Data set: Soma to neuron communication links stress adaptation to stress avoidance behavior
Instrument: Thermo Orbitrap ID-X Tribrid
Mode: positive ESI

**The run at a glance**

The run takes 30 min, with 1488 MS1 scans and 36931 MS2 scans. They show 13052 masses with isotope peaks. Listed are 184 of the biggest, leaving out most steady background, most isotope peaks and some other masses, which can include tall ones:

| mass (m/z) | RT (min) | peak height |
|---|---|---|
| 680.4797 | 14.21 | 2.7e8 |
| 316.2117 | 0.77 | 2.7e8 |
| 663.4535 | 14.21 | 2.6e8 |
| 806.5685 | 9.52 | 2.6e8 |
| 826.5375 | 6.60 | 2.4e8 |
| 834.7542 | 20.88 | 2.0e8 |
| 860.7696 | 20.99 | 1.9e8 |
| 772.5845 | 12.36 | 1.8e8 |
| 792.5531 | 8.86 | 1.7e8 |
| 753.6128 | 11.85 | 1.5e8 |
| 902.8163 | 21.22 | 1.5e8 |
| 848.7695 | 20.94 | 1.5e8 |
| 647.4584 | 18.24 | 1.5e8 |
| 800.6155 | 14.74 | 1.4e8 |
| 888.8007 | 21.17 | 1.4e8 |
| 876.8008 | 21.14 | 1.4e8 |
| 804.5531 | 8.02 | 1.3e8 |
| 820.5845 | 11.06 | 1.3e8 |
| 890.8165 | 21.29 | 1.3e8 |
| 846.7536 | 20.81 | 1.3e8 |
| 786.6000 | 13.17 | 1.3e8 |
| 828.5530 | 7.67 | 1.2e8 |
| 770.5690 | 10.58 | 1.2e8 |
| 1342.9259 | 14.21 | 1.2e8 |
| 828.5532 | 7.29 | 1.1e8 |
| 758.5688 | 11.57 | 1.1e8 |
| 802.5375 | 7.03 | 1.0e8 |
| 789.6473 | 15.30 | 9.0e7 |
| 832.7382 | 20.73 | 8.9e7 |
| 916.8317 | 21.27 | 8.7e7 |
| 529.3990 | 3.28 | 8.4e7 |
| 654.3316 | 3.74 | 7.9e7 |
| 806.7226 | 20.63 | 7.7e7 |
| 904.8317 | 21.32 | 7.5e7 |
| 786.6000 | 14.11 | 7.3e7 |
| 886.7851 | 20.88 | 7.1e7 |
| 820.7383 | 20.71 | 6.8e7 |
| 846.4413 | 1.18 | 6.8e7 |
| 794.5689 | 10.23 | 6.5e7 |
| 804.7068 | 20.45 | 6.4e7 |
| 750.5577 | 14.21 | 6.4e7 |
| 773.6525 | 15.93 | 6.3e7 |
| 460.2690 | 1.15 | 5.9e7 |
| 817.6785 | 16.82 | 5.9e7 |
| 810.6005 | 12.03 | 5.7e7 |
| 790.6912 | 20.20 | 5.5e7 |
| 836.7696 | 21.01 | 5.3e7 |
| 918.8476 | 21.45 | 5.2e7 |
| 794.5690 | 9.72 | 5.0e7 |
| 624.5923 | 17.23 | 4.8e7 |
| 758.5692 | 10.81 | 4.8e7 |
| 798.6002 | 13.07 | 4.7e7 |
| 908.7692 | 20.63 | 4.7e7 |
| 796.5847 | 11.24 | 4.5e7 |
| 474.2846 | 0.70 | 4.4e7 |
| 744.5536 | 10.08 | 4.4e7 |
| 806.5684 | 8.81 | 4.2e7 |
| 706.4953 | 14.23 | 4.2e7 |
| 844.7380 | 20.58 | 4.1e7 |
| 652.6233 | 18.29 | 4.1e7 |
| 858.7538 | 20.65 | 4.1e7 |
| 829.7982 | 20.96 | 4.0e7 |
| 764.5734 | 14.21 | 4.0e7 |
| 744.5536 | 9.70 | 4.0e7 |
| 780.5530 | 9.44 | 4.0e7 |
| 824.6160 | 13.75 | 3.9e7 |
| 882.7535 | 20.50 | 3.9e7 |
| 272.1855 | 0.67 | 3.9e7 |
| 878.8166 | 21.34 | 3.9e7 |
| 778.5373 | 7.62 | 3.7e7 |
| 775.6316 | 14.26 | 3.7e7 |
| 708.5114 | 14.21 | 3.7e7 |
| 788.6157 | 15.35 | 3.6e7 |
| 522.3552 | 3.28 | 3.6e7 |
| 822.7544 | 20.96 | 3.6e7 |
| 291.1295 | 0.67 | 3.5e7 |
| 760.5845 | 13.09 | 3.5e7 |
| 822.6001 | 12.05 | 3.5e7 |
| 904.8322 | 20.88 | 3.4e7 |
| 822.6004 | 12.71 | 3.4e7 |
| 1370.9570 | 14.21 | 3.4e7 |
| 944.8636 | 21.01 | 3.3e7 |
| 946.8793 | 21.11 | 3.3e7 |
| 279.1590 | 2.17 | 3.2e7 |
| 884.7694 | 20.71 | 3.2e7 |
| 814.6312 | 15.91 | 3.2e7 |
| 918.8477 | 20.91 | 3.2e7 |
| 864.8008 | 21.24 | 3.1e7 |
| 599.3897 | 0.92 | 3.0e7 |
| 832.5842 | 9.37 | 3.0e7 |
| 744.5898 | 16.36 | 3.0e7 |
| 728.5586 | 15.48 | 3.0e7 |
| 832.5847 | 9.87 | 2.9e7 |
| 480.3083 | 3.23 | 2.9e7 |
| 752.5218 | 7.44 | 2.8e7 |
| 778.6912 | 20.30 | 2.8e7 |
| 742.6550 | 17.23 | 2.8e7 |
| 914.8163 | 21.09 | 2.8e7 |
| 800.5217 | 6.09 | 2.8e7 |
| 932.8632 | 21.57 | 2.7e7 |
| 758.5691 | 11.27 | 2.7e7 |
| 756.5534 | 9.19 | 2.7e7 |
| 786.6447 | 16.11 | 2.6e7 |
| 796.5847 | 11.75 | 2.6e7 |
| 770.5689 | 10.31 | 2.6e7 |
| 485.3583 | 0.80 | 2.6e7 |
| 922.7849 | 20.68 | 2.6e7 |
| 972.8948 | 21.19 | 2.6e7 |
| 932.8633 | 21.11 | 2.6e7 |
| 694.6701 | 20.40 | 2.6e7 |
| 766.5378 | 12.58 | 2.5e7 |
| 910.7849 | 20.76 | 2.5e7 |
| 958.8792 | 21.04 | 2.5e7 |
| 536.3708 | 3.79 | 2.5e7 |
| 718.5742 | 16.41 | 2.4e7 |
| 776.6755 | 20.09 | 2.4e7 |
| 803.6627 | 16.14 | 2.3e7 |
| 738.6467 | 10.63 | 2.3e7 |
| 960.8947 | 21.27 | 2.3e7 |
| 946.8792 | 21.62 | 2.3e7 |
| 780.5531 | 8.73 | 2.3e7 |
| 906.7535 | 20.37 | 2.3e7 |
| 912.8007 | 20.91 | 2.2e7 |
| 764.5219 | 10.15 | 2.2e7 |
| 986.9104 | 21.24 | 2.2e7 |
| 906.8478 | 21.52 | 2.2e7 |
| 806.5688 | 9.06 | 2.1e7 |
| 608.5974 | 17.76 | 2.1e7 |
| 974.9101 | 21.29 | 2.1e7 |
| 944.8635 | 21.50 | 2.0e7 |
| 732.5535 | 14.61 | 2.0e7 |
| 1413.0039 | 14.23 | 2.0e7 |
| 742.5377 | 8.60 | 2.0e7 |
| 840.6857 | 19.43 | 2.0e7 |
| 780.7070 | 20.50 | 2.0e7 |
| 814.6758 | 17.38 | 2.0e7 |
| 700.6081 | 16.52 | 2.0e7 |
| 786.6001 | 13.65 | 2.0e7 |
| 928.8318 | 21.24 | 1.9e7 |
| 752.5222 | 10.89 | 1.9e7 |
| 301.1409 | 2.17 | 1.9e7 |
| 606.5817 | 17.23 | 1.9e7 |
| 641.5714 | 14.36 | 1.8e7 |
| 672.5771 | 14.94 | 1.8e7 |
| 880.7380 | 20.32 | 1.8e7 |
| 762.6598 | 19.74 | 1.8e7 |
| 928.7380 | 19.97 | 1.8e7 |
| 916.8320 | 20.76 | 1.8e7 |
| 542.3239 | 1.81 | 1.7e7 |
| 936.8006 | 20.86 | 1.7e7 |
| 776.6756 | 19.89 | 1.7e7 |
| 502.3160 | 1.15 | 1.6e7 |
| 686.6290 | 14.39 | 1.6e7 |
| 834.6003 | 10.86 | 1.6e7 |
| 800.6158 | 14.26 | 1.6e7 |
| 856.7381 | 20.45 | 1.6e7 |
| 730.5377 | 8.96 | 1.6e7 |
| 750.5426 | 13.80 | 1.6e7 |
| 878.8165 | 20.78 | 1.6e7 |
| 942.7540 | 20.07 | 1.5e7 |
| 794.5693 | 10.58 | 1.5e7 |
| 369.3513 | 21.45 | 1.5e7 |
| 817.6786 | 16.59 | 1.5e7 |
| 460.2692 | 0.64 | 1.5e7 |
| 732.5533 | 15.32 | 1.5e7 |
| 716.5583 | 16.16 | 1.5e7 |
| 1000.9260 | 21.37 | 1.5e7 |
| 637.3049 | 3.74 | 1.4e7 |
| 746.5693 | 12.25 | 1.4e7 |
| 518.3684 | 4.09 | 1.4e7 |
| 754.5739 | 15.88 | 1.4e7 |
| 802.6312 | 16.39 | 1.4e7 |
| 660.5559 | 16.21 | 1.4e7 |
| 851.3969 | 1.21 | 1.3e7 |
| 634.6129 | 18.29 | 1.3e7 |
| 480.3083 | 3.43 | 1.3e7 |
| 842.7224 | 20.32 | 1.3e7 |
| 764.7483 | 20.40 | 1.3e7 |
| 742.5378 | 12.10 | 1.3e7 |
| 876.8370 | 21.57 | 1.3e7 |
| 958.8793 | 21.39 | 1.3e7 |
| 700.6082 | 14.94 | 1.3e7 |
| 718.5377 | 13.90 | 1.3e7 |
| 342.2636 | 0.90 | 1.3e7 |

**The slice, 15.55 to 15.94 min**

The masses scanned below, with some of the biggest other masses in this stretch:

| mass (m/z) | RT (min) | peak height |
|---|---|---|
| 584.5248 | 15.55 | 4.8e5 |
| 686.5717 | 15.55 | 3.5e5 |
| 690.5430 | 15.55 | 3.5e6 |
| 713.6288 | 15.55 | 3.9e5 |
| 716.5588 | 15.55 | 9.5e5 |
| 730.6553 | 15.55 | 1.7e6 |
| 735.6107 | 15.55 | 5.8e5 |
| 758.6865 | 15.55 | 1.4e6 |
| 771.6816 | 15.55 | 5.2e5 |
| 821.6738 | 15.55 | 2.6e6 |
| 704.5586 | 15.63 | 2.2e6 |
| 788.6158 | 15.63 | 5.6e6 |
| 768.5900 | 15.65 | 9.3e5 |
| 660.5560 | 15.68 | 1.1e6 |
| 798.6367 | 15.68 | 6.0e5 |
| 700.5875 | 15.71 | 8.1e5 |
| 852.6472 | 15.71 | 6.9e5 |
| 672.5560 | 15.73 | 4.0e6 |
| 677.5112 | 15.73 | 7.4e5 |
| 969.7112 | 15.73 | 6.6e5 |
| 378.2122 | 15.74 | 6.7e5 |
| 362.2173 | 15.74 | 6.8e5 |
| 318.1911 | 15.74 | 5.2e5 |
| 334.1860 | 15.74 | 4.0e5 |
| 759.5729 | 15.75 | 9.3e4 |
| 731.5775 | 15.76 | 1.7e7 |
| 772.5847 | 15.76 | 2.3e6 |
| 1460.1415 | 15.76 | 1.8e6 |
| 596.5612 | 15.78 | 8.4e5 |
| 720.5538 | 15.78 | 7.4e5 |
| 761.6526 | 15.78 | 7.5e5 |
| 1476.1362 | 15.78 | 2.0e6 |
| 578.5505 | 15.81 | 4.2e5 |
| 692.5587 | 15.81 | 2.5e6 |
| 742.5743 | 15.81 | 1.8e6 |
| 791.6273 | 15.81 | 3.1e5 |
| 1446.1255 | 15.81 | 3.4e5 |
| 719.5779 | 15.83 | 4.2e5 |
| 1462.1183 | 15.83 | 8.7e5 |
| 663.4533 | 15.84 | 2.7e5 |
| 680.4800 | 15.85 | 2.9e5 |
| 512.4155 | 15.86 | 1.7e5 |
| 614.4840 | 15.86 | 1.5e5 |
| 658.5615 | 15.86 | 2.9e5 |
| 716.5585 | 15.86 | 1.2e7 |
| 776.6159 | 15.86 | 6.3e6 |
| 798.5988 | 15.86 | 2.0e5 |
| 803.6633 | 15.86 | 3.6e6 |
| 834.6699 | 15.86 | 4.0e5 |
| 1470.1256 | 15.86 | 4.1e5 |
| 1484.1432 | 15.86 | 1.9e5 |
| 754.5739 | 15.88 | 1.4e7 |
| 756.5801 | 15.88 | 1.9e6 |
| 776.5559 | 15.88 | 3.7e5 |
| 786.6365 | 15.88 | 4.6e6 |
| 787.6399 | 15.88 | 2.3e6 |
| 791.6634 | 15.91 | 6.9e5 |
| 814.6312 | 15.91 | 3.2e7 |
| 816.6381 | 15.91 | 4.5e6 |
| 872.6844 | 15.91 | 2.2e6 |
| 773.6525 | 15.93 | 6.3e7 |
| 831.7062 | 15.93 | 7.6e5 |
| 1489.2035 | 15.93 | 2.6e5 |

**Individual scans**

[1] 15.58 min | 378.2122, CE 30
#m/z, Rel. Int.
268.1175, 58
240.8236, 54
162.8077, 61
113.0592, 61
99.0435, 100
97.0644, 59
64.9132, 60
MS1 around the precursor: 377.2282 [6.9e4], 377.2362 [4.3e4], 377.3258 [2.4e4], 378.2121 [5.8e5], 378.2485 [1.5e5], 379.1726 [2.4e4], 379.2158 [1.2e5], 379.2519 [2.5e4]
Ion formula C17H32NO8+; adduct and structure open. A better scan would help confirm this.

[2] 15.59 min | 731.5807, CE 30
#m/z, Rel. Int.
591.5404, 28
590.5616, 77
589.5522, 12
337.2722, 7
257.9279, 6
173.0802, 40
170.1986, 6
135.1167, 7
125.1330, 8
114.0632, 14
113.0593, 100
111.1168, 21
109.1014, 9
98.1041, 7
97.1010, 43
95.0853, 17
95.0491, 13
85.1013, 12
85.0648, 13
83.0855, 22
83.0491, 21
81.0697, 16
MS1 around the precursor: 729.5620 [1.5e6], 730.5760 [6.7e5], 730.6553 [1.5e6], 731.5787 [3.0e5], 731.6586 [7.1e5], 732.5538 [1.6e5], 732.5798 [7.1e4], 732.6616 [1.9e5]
Candidate ion formulas, none certain: C45H79O7+ 0.56. If right, neutral C45H78O7, [M+H]+. Assuming C45H79O7+: fragments: 337.2722 C21H37O3+, 173.0802 C8H13O4+, 135.1167 C10H15+, 125.1330 C9H17+, 113.0593 C6H9O2+, 111.1168 C8H15+, 109.1014 C8H13+, 97.1010 C7H13+, 95.0853 C7H11+, 95.0491 C6H7O+, 85.1013 C6H13+, 85.0648 C5H9O+, 83.0855 C6H11+, 83.0491 C5H7O+, 81.0697 C6H9+. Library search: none. The spectrum may be mixed.

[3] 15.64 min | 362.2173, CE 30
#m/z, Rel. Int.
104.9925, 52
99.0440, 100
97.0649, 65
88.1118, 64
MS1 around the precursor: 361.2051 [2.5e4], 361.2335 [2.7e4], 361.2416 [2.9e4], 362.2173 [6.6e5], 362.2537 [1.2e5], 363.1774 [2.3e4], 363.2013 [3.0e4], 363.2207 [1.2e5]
Tentative composition C17H32NO7+. Confidence 0.71.
Fragment ions:
  97.0649 C6H9O+
  99.0440 C5H7O2+

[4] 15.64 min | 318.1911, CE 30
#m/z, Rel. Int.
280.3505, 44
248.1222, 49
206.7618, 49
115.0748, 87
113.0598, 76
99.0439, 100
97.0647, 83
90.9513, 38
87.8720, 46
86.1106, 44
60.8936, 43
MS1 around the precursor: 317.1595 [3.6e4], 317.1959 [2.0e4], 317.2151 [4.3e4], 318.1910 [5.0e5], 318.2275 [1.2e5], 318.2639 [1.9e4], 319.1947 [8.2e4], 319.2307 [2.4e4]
Tentative composition C15H28NO6+. Confidence 0.63.
Fragment ions:
  97.0647 C6H9O+
  99.0439 C5H7O2+
  113.0598 C6H9O2+
  115.0748 C6H11O2+

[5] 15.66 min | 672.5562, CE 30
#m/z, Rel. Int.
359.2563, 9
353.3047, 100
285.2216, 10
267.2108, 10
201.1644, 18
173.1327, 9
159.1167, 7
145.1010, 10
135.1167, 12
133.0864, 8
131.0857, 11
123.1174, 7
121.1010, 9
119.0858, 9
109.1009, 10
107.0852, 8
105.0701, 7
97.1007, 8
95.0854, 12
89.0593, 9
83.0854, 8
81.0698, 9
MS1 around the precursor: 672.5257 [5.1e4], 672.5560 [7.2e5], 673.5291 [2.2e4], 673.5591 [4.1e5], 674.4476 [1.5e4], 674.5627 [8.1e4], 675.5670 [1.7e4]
Tentative composition C42H74NO5+.
Fragment ions:
  81.0698 C6H9+
  83.0854 C6H11+
  95.0854 C7H11+
  97.1007 C7H13+
  105.0701 C8H9+
  107.0852 C8H11+
  109.1009 C8H13+
  119.0858 C9H11+
  121.1010 C9H13+
  123.1174 C9H15+
  131.0857 C10H11+
  135.1167 C10H15+
  145.1010 C11H13+
  159.1167 C12H15+
  173.1327 C13H17+
  201.1644 C15H21+
  267.2108 C20H27+
  285.2216 C20H29O+
  353.3047 C22H41O3+

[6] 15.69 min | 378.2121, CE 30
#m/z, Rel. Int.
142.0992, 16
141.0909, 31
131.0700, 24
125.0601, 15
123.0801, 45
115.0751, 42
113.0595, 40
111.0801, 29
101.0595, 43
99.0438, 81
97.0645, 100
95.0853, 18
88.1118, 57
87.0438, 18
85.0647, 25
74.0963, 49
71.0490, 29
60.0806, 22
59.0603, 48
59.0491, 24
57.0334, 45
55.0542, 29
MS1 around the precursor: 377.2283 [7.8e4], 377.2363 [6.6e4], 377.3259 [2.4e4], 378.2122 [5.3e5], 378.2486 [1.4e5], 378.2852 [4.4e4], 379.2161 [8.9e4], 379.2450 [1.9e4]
Ion formula C17H32NO8+; adduct and structure open. Confidence 0.91.
Fragment ions:
  55.0542 C4H7+
  57.0334 C3H5O+
  59.0491 C3H7O+
  71.0490 C4H7O+
  85.0647 C5H9O+
  87.0438 C4H7O2+
  95.0853 C7H11+
  97.0645 C6H9O+
  99.0438 C5H7O2+
  101.0595 C5H9O2+
  111.0801 C7H11O+
  113.0595 C6H9O2+
  115.0751 C6H11O2+
  123.0801 C8H11O+
  125.0601 C7H9O2+
  131.0700 C6H11O3+
  141.0909 C8H13O2+

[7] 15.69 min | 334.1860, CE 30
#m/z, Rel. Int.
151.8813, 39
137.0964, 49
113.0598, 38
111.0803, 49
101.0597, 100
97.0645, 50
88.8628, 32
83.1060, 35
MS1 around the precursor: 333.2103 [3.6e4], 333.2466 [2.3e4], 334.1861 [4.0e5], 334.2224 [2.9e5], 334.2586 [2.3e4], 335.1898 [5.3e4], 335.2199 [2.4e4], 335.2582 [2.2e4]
Tentative composition C15H28NO7+. Confidence 0.65.
Fragment ions:
  97.0645 C6H9O+
  101.0597 C5H9O2+
  111.0803 C7H11O+
  113.0598 C6H9O2+
  137.0964 C9H13O+

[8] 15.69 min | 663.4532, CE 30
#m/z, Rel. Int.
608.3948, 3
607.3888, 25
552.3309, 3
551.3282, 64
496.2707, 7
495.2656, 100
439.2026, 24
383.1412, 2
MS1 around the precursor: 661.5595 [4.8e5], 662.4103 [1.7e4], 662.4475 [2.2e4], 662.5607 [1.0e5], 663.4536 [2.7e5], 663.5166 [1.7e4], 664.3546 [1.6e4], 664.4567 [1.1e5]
[M+H]+, C42H63O4P, CC(C)(C)c1ccc(OP(=O)(Oc2ccc(C(C)(C)C)cc2C(C)(C)C)Oc2ccc(C(C)(C)C)cc2C(C)(C)C)c(C(C)(C)C)c1, Tris(2,4-di-tert-butylphenyl)phosphate [level 2] No standard was run, so an isomer is possible.
Fragment ions:
  439.2026 C26H32O4P+
  495.2656 C30H40O4P+
  551.3282 C34H48O4P+
  607.3888 C38H56O4P+

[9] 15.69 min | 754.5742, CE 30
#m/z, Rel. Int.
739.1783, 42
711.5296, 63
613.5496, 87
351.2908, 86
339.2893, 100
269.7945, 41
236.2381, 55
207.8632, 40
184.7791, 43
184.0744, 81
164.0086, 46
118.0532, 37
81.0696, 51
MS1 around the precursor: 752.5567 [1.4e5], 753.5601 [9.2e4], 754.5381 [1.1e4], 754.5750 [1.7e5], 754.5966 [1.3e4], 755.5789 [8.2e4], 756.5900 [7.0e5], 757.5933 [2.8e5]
Tentative composition C43H81NO7P+. Confidence 0.73.
Fragment ions:
  81.0696 C6H9+
  339.2893 C21H39O3+
  351.2908 C25H37N+•
  711.5296 C41H76O7P+

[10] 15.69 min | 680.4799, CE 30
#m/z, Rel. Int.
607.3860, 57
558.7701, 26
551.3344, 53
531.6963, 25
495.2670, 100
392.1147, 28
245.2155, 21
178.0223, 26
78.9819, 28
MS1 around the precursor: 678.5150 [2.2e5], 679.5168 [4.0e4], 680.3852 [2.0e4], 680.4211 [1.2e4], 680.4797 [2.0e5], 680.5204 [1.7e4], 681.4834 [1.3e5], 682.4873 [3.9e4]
Tentative composition C42H67NO4P+.

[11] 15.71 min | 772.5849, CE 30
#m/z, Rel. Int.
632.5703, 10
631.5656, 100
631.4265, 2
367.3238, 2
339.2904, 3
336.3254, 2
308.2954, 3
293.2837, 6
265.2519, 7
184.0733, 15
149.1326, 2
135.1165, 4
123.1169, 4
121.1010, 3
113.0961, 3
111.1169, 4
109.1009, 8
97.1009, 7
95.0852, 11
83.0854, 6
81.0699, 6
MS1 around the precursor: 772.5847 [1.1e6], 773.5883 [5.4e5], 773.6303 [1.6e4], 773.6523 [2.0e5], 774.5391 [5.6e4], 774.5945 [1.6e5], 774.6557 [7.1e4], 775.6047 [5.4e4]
Ion formula C43H83NO8P+; adduct and structure open. Confidence 1.00.
Fragment ions:
  81.0699 C6H9+
  83.0854 C6H11+
  95.0852 C7H11+
  97.1009 C7H13+
  109.1009 C8H13+
  135.1165 C10H15+
  184.0733 C5H15NO4P+
  265.2519 C18H33O+
  293.2837 C20H37O+
  631.5656 C41H75O4+

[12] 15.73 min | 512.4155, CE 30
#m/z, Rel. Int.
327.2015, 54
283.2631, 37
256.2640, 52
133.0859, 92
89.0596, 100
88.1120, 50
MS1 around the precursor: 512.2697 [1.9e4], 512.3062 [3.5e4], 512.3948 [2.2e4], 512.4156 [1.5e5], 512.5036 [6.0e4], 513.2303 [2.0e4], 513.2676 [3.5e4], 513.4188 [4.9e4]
Ion formula C26H58NO8+; adduct and structure open. Confidence 0.99.
Fragment ions:
  89.0596 C4H9O2+
  133.0859 C6H13O3+
  327.2015 C14H31O8+

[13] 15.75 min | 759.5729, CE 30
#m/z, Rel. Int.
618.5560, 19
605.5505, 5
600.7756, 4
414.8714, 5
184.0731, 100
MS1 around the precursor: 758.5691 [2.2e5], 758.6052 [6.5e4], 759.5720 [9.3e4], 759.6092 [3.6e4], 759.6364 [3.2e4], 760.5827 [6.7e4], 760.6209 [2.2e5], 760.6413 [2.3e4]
Ion formula C42H81NO8P+; adduct and structure open. The selected precursor is its M+1 isotope peak. Confidence 0.97.

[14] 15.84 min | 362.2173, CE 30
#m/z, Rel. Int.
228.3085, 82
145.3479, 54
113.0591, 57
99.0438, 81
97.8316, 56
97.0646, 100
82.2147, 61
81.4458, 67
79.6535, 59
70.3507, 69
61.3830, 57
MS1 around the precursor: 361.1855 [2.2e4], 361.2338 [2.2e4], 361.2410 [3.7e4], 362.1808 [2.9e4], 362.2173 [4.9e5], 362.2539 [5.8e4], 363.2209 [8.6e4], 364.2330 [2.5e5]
Ion formula C17H32NO7+; adduct and structure open. Some main peaks are unassigned, so the spectrum may be mixed.

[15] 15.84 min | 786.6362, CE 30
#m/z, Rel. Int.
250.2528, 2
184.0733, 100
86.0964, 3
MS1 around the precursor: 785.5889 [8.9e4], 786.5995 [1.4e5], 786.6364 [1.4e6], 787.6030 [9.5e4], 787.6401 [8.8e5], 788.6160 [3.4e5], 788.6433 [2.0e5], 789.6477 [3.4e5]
Tentative composition C45H89NO7P+. Confidence 0.88. Class: Glycerophospholipids.
Fragment ions:
  184.0733 C5H15NO4P+

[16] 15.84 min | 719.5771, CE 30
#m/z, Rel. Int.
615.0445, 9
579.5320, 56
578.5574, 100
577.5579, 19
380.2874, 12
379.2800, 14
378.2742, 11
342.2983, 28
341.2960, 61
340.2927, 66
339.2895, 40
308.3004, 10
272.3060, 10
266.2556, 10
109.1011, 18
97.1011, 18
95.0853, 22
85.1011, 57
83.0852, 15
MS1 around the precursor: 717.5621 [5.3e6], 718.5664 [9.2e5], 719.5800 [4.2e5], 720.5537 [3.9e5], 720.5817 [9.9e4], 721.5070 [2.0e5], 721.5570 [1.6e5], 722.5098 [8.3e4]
Ion formula C40H81NO7P+; adduct and structure open. Confidence 0.94. Class: Glycerophospholipids. The selected precursor is its M+1 isotope peak.

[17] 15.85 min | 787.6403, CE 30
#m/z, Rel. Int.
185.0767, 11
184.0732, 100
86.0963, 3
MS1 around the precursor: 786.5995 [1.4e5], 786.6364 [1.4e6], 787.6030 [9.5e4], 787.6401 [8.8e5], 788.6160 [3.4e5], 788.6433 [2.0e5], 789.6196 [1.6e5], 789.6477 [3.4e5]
Tentative composition C45H89NO7P+.

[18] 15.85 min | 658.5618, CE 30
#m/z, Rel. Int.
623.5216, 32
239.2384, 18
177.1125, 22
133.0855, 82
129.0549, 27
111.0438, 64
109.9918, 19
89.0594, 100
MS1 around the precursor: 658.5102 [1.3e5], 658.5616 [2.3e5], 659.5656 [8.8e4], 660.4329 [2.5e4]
Ion C38H76NO7+, likely [M+NH4]+ of C38H72O7; structure open. Confidence 0.85.
Possible structures for C38H72O7 [M+NH4]+ (probability):
  CCCCCCCCCCCCCCCC(=O)OCC(OC(=O)CCCCCCCCCCCCCCC)C1OCC(O)C1O (in silico) (0.06)
  CCCCCCCCCCCCCCCC(=O)OC(CO)C1OCC(O)C1OC(=O)CCCCCCCCCCCCCCC (0.05)
  CC(C)CCCCCCCCCCCCC(=O)OC(CO)C1OCC(O)C1OC(=O)CCCCCCCCCCCCC(C)C (0.03)
  CC(C)CCCCCCCCCCCCC(=O)OCC(OC(=O)CCCCCCCCCCCCC(C)C)C1OCC(O)C1O (in silico) (0.03)
  other (0.83)
Fragment ions:
  111.0438 C6H7O2+
  129.0549 C6H9O3+
  623.5216 C38H71O6+

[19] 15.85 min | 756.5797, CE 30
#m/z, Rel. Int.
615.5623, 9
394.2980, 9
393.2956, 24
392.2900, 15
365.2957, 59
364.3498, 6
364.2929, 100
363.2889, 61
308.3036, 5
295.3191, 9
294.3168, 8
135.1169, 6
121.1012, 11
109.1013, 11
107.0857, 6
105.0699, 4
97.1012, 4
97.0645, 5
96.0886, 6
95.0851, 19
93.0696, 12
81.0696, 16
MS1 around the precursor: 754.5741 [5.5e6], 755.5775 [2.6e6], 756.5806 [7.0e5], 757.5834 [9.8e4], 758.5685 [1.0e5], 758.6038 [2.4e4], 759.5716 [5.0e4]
By mass alone: 135.1169 C10H15+, 121.1012 C9H13+, 109.1013 C8H13+, 107.0857 C8H11+, 95.0851 C7H11+, 93.0696 C7H9+, 81.0696 C6H9+. No confident formula. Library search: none.

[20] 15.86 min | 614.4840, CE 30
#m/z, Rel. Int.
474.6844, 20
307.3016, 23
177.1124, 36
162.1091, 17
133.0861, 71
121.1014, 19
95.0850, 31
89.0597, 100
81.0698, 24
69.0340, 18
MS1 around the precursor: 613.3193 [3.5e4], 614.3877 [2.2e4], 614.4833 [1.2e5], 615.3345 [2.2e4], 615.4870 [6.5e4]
Tentative composition C31H68NO10+. Confidence 0.55.
Possible structures for C31H64O10 [M+NH4]+ (probability):
  CCCCCCCCCCCCCOCCOCCOCCOCCOCCOCCOCCOCCOCCO (0.16)
  other (0.84)
Fragment ions:
  69.0340 C4H5O+
  81.0698 C6H9+
  89.0597 C4H9O2+
  95.0850 C7H11+
  121.1014 C9H13+
  133.0861 C6H13O3+
  177.1124 C8H17O4+

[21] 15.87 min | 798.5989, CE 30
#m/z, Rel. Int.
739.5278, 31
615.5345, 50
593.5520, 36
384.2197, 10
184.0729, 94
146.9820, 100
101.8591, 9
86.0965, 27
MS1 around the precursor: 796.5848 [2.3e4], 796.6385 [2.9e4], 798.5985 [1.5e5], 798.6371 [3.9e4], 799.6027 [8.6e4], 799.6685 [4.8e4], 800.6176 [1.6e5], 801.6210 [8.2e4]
Ion formula C45H85NO8P+; adduct and structure open. A better scan would help confirm this. Confidence 0.97.
Fragment ions:
  86.0965 C5H12N+
  184.0729 C5H15NO4P+
  593.5520 C41H71NO+•
  615.5345 C40H71O4+
  739.5278 C42H76O8P+

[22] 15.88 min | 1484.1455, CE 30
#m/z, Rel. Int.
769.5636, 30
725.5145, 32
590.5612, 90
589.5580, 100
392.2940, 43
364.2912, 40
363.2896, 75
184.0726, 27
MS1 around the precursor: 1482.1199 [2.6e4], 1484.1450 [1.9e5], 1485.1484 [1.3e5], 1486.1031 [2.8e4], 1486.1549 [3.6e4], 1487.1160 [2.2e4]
Tentative composition C84H161N2O14P2+. Another ion of the same compound would help confirm this. Some main peaks are unassigned, so the spectrum may be mixed.

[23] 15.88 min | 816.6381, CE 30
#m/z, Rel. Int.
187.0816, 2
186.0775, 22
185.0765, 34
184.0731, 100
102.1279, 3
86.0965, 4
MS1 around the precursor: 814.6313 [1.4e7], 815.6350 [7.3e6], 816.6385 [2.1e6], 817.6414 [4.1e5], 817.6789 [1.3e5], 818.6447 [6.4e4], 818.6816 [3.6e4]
A weak lead: PC 38:2, C46H88NO8P, [M+H]+. The selected precursor is its M+2 isotope peak. Confidence 0.58.

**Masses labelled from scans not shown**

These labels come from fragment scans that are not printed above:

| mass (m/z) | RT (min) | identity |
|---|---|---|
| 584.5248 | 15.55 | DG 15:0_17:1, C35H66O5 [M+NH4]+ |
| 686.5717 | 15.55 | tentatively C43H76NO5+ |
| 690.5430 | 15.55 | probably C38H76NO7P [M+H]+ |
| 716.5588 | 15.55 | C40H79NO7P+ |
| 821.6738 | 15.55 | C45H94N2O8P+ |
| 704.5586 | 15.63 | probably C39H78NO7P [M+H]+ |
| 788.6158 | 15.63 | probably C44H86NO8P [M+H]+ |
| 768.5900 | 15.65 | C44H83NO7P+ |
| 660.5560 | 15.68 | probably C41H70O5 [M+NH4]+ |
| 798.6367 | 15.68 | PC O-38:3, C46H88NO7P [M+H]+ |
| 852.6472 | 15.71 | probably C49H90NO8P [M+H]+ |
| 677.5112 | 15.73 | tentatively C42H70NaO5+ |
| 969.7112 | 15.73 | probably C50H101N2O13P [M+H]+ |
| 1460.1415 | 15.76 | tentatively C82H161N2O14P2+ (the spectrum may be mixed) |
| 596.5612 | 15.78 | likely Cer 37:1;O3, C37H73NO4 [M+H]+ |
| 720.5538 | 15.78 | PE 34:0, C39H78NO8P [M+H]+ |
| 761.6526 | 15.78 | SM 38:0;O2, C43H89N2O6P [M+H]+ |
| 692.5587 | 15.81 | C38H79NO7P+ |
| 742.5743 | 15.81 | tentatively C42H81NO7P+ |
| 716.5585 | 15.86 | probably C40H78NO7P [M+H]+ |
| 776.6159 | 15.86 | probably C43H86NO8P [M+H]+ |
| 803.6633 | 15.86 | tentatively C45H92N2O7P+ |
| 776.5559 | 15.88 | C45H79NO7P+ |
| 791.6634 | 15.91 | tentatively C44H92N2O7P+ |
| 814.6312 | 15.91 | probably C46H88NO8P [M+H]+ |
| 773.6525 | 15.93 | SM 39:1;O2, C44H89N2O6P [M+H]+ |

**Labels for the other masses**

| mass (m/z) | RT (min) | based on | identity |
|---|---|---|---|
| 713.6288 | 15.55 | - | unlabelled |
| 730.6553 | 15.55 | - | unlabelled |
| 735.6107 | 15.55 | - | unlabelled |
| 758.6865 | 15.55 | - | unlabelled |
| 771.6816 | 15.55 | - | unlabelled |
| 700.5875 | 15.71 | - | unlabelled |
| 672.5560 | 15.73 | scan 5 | tentatively C42H74NO5+ |
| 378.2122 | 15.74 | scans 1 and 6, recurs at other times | probably C17H32NO8+ (perhaps background, or a peak's tail) |
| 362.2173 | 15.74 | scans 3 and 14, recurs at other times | tentatively C17H32NO7+ (perhaps background, or a peak's tail) |
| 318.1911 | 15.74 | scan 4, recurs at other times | tentatively C15H28NO6+ (perhaps background, or a peak's tail) |
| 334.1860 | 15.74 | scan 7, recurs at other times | tentatively C15H28NO7+ (perhaps background, or a peak's tail) |
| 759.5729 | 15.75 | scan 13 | perhaps an isotope peak of C42H81NO8P+ |
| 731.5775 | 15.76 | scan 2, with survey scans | probably an isotope peak of 730.5743 |
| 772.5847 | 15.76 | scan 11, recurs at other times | C43H83NO8P+ (perhaps background, or a peak's tail) |
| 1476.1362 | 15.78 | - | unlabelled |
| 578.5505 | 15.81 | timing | probably [M+H-H2O]+ of the molecule that gives 596.5612 (likely Cer 37:1;O3) |
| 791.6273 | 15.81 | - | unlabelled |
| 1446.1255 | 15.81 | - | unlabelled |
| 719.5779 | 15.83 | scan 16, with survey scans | probably an isotope peak of 716.5585 |
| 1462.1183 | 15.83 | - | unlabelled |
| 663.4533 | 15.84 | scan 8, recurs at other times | putatively Tris(2,4-di-tert-butylphenyl)phosphate, C42H63O4P [M+H]+, usually a lab contaminant (perhaps background, or a peak's tail) |
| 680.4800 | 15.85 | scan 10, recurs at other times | tentatively C42H67NO4P+ (perhaps background, or a peak's tail) |
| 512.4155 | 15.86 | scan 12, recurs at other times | C26H58NO8+ (perhaps background, or a peak's tail) |
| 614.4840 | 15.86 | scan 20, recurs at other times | tentatively C31H68NO10+ (perhaps background, or a peak's tail) |
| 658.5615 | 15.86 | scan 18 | probably C38H72O7 [M+NH4]+ |
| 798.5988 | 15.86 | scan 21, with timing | probably C45H85NO8P+, though it may just be [M+Na]+ of the molecule that gives 776.6159 (C43H86NO8P) |
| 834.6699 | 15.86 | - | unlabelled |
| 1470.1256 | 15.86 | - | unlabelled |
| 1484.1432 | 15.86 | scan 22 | tentatively C84H161N2O14P2+ (the spectrum may be mixed) |
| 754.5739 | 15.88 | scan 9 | tentatively C43H81NO7P+ |
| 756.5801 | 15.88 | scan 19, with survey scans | probably an isotope peak of 754.5739 |
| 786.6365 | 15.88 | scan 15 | tentatively C45H89NO7P+ |
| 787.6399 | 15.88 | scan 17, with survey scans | probably an isotope peak of 786.6365 |
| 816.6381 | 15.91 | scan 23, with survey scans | probably an isotope peak of 814.6312 |
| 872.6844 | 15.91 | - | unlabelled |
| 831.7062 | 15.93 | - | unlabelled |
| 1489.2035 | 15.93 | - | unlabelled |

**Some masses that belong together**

- At 15.78 min, 2 masses probably come from one molecule, likely Cer 37:1;O3 (C37H73NO4): 596.5612 [M+H]+ and 578.5505 [M+H-H2O]+.